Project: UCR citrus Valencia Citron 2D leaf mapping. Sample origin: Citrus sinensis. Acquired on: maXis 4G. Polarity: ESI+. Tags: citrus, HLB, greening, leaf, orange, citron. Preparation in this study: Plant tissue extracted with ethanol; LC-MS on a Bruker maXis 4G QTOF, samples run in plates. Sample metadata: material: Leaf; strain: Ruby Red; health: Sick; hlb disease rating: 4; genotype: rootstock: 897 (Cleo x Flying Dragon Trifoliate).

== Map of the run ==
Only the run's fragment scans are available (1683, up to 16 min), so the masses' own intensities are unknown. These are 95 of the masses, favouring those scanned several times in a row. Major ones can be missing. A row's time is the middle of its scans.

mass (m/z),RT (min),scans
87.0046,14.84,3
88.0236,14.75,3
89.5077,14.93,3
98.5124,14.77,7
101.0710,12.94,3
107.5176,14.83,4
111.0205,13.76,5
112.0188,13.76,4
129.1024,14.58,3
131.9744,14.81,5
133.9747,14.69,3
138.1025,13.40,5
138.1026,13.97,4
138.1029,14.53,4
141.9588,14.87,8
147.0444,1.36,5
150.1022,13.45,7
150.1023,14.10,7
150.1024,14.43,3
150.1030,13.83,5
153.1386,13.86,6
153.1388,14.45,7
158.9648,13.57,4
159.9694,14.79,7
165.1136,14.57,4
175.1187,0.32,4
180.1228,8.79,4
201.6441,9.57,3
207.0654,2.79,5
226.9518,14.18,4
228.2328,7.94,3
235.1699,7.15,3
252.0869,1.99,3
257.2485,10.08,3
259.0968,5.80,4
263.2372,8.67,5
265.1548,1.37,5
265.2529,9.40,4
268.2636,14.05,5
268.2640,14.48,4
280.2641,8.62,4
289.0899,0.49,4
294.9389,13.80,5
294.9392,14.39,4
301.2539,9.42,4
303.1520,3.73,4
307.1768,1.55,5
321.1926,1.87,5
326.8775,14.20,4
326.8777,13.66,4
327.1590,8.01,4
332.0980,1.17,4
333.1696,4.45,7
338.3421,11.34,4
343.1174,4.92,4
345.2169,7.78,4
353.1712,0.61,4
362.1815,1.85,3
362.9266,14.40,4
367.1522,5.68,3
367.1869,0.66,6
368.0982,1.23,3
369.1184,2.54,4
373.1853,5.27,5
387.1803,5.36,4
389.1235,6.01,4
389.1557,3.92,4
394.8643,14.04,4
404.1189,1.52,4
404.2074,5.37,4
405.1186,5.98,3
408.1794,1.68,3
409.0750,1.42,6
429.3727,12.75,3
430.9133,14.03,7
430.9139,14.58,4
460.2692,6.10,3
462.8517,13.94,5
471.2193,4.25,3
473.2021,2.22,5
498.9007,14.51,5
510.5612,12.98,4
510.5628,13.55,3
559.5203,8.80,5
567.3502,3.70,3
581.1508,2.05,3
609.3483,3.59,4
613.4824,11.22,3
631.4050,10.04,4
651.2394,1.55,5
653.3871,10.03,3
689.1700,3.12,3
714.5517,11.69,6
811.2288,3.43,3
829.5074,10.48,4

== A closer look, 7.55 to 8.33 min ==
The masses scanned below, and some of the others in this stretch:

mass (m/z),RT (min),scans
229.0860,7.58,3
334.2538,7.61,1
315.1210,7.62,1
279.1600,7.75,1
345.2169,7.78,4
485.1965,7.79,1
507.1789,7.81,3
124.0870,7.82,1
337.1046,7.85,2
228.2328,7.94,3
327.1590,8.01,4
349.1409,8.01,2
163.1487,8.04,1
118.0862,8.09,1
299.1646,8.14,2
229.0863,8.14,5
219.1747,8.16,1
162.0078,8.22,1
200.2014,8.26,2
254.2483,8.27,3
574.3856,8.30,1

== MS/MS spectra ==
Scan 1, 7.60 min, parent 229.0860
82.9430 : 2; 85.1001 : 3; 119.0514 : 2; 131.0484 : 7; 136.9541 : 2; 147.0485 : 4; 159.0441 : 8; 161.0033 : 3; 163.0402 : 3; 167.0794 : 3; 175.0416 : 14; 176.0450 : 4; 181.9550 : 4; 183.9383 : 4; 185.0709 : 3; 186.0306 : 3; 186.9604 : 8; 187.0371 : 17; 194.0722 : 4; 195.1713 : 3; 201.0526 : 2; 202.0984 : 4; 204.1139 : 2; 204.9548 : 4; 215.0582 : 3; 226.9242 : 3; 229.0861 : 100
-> Ion C14H13O3+, likely [M+H]+ of C14H12O3; structure open.

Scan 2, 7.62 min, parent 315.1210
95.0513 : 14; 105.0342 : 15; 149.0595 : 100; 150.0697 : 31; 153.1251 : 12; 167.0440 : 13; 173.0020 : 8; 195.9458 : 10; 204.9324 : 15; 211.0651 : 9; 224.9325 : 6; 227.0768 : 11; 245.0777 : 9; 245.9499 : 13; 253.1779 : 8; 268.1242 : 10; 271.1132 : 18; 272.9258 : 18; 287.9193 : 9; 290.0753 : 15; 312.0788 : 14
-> Tentatively Diethylene glycol dibenzoate, O=C(OCCOCCOC(=O)c1ccccc1)c1ccccc1 (C18H18O5, [M+H]+). Much of the strong signal is not assigned to this ion.

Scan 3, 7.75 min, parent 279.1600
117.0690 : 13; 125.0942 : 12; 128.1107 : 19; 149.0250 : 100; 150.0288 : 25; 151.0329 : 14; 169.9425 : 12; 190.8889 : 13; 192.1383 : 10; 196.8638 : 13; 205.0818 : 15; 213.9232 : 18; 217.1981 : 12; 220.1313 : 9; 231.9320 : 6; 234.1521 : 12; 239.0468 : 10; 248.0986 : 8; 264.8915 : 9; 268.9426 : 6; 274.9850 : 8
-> Ion formula C16H23O4+; adduct and structure open. Much of the strong signal is not assigned to this ion.

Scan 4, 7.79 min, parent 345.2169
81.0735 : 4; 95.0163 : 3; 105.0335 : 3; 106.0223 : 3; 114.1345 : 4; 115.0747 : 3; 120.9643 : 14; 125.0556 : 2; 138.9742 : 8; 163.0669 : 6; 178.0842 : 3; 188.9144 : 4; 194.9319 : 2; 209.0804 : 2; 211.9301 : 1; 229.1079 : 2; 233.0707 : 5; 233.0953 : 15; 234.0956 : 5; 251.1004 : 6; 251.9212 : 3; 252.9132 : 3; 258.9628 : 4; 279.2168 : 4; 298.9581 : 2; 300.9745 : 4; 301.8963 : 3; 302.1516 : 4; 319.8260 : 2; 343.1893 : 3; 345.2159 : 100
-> Best ion formula, uncertain: C16H35NaO4P+. A better scan would help confirm this.

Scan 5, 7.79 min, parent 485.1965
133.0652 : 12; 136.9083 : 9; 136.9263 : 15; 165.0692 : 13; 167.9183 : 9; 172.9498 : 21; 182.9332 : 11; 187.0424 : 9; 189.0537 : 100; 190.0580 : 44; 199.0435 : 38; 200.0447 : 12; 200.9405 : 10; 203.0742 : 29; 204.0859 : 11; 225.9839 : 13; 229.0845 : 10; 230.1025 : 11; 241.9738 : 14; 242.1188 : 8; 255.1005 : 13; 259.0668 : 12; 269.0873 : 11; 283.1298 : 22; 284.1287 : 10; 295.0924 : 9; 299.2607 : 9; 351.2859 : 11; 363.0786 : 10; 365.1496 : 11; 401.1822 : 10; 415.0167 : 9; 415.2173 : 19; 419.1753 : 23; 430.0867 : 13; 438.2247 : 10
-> Ion formula C30H29O6+; adduct and structure open. A better scan would help confirm this. Much of the strong signal is not assigned to this ion.

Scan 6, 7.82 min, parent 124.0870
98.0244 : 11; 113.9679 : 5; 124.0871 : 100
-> Ion formula C6H10N3+; adduct and structure open. A better scan would help confirm this.

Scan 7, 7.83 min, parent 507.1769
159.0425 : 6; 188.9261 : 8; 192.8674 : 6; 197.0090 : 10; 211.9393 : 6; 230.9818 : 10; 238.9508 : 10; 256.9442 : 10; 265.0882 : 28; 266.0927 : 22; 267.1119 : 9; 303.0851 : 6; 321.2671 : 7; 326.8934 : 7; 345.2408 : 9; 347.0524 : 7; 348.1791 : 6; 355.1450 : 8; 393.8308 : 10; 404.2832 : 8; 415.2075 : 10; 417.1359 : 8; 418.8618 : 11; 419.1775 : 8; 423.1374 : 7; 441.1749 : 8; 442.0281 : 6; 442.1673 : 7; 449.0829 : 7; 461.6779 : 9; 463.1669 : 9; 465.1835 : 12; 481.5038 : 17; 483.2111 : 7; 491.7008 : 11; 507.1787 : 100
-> Best ion formula, uncertain: C30H28NaO6+. A better scan would help confirm this.

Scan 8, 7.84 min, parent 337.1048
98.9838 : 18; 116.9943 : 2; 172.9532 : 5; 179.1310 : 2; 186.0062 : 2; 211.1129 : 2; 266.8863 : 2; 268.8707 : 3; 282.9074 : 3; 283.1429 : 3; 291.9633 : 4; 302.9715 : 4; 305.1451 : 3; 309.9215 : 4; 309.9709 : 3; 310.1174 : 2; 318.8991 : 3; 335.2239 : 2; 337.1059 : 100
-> Best ion formula, uncertain: C18H18NaO5+. Another ion of the same compound would help confirm this.

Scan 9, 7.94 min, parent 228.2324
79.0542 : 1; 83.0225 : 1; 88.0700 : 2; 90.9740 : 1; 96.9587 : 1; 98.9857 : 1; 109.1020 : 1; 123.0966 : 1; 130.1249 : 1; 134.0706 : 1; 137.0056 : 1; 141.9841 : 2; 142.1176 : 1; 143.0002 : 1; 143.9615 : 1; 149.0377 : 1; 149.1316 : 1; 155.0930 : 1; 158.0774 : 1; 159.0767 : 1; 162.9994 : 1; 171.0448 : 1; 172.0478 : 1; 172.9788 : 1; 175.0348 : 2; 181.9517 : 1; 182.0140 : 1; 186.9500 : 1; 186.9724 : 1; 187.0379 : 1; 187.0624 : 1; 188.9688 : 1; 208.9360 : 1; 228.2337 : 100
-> Best ion formula, uncertain: C14H30NO+. A better scan would help confirm this.

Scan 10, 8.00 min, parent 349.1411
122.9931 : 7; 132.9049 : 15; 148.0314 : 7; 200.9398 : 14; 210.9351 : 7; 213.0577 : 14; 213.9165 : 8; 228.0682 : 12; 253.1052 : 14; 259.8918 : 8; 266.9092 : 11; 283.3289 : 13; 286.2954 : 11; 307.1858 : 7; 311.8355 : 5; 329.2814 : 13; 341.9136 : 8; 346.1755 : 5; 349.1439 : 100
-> Best ion formula, uncertain: C20H22NaO4+. Another ion of the same compound would help confirm this.

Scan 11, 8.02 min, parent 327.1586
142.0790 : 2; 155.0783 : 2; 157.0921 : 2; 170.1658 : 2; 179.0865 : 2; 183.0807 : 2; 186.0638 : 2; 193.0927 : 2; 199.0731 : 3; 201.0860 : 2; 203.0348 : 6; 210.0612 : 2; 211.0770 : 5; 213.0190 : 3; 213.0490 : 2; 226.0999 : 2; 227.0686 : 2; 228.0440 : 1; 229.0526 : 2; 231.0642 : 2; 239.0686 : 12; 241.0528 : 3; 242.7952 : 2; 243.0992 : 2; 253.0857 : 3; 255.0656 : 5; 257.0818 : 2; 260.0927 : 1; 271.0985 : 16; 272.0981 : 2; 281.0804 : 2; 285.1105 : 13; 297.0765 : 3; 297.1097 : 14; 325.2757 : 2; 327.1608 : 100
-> Best ion formula, uncertain: C20H23O4+.
Peaks: m/z 327.1608 C20H23O4+ precursor | m/z 297.1097 C18H17O4+ (loss of C2H6) | m/z 285.1105 C17H17O4+ (loss of C3H6) | m/z 271.0985 C16H15O4+ (loss of C4H8) | m/z 257.0818 C15H13O4+ (loss of C5H10) | m/z 255.0656 C15H11O4+ (loss of C5H12) | m/z 253.0857 C16H13O3+ (loss of C4H10O) | m/z 243.0992 C15H15O3+ (loss of C5H8O) | m/z 239.0686 C15H11O3+ (loss of C5H12O) | m/z 231.0642 C13H11O4+ (loss of C7H12) | m/z 227.0686 C14H11O3+ | m/z 211.0770 C14H11O2+ | m/z 203.0348 C11H7O4+ | m/z 183.0807 C13H11O+ | m/z 179.0865 C14H11+
Chance of each structure for C20H22O4 [M+H]+: C=CCc1cc(OC)c(O)c(-c2cc(CC=C)c(O)c(OC)c2)c1: 0.09 | C=CCc1cc(O)c(-c2c(O)cc(CC=C)cc2OC)c(OC)c1: 0.05 | something else: 0.86

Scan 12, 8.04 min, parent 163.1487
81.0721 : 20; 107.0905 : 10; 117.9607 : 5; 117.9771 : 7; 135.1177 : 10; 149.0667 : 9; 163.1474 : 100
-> Ion formula C12H19+; adduct and structure open. A better scan would help confirm this.

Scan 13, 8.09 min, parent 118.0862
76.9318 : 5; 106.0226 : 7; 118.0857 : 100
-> Ion formula C5H12NO2+; adduct and structure open. A better scan would help confirm this.

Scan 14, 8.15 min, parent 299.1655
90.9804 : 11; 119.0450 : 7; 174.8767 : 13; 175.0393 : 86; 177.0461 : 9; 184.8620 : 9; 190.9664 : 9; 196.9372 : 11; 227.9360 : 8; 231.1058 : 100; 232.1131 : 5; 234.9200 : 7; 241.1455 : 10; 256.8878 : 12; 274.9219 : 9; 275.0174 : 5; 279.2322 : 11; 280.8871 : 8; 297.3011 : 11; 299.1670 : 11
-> Ion formula C19H23O3+; adduct and structure open. A better scan would help confirm this. Much of the strong signal is not assigned to this ion.

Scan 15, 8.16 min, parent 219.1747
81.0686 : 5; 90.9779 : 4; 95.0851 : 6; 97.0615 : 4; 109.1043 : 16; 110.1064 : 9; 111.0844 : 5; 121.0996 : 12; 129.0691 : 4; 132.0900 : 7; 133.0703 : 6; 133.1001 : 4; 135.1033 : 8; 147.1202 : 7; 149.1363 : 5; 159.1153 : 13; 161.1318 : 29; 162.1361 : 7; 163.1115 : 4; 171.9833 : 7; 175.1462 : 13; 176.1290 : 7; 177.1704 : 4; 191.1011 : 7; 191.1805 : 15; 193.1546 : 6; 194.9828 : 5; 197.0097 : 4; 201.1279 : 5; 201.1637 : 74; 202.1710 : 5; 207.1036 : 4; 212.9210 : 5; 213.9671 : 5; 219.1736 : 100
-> Ion formula C15H23O+; adduct and structure open.
Peaks: m/z 219.1736 C15H23O+ precursor | m/z 201.1637 C15H21+ (loss of H2O) | m/z 191.1805 C14H23+ (loss of CO) | m/z 163.1115 C11H15O+ (loss of C4H8) | m/z 161.1318 C12H17+ (loss of C3H6O) | m/z 159.1153 C12H15+ (loss of C3H8O) | m/z 133.1001 C10H13+ (loss of C5H10O) | m/z 121.0996 C9H13+ (loss of C6H10O) | m/z 95.0851 C7H11+ | m/z 81.0686 C6H9+
Chance of each structure for C15H26O3 [M+H-2H2O]+: 5-hydroxyculmorin, CC1(C)C(O)CCC2(C)C3C(O)CC2(C)C(O)C31: 0.14 | something else: 0.86

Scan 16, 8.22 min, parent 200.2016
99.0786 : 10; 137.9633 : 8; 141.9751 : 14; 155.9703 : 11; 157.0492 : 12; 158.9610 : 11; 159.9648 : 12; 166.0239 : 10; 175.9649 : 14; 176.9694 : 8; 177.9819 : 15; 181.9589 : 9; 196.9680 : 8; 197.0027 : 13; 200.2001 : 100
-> Best ion formula, uncertain: C12H26NO+. A better scan would help confirm this. Much of the strong signal is not assigned to this ion.

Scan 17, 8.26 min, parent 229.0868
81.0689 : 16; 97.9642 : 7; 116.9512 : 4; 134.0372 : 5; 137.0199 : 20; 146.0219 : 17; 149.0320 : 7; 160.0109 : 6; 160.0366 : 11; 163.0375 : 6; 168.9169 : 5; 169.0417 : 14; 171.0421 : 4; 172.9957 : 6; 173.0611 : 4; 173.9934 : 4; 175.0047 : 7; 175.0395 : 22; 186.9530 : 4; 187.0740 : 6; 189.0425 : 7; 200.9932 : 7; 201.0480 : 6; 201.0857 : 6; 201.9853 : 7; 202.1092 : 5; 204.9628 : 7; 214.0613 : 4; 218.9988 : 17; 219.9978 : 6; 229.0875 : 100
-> Ion formula C14H13O3+; adduct and structure open. A better scan would help confirm this.

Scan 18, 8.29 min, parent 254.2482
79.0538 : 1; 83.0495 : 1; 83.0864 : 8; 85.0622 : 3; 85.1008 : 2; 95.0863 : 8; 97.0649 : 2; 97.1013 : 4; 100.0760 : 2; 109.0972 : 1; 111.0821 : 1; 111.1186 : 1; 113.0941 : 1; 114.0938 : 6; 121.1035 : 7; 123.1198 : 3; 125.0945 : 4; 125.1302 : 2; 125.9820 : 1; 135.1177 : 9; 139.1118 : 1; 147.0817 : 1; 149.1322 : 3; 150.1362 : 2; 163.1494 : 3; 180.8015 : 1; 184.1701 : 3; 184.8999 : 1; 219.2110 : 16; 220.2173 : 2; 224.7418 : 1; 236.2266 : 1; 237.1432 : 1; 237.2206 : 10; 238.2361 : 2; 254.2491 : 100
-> Probably FA 16:1 amide, C16H31NO, as [M+H]+.
Peaks: m/z 254.2491 C16H32NO+ precursor | m/z 237.2206 C16H29O+ (loss of NH3) | m/z 219.2110 C16H27+ (loss of H2O + NH3) | m/z 184.1701 C11H22NO+ (loss of C5H10) | m/z 139.1118 C9H15O+ | m/z 135.1177 C10H15+ | m/z 125.0945 C8H13O+ | m/z 100.0760 C5H10NO+ | m/z 97.1013 C7H13+ | m/z 97.0649 C6H9O+ | m/z 95.0863 C7H11+ | m/z 85.1008 C6H13+ | m/z 83.0864 C6H11+ | m/z 83.0495 C5H7O+ | m/z 79.0538 C6H7+

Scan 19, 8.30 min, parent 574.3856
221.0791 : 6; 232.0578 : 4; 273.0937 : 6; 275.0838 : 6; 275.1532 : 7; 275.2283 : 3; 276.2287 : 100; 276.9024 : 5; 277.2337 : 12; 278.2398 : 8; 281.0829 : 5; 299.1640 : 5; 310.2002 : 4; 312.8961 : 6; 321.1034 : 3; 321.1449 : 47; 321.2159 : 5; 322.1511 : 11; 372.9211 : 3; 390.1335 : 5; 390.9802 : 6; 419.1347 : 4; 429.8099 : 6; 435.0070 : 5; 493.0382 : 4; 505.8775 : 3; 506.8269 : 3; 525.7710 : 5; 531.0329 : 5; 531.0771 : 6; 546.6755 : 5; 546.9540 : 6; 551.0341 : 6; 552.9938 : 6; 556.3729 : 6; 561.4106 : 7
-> Formula candidates: C32H52N3O6+ 0.16.

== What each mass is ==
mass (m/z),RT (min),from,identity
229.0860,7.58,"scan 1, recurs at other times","probably C14H12O3 [M+H]+ (perhaps background, or a peak's tail)"
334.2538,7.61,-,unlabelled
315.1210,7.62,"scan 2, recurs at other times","tentatively Diethylene glycol dibenzoate, C18H18O5 [M+H]+ (the spectrum may be mixed), usually a lab contaminant (perhaps background, or a peak's tail)"
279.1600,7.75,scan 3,probably C16H23O4+ (the spectrum may be mixed)
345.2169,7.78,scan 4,tentatively C16H35NaO4P+
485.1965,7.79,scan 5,probably C30H29O6+ (the spectrum may be mixed)
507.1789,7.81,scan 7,tentatively C30H28NaO6+
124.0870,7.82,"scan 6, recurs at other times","probably C6H10N3+ (perhaps background, or a peak's tail)"
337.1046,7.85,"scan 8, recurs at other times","tentatively C18H18NaO5+ (perhaps background, or a peak's tail)"
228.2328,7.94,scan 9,tentatively C14H30NO+
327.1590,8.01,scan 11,tentatively C20H23O4+
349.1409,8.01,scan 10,tentatively C20H22NaO4+
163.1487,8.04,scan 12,probably C12H19+
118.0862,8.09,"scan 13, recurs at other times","probably C5H12NO2+ (perhaps background, or a peak's tail)"
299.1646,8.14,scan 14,probably C19H23O3+ (the spectrum may be mixed)
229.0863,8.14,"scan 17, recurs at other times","probably C14H13O3+ (perhaps background, or a peak's tail)"
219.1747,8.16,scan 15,C15H23O+
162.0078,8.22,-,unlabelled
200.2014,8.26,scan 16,tentatively C12H26NO+ (the spectrum may be mixed)
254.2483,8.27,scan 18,"likely FA 16:1 amide, C16H31NO [M+H]+, usually a lab contaminant"
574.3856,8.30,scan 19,unlabelled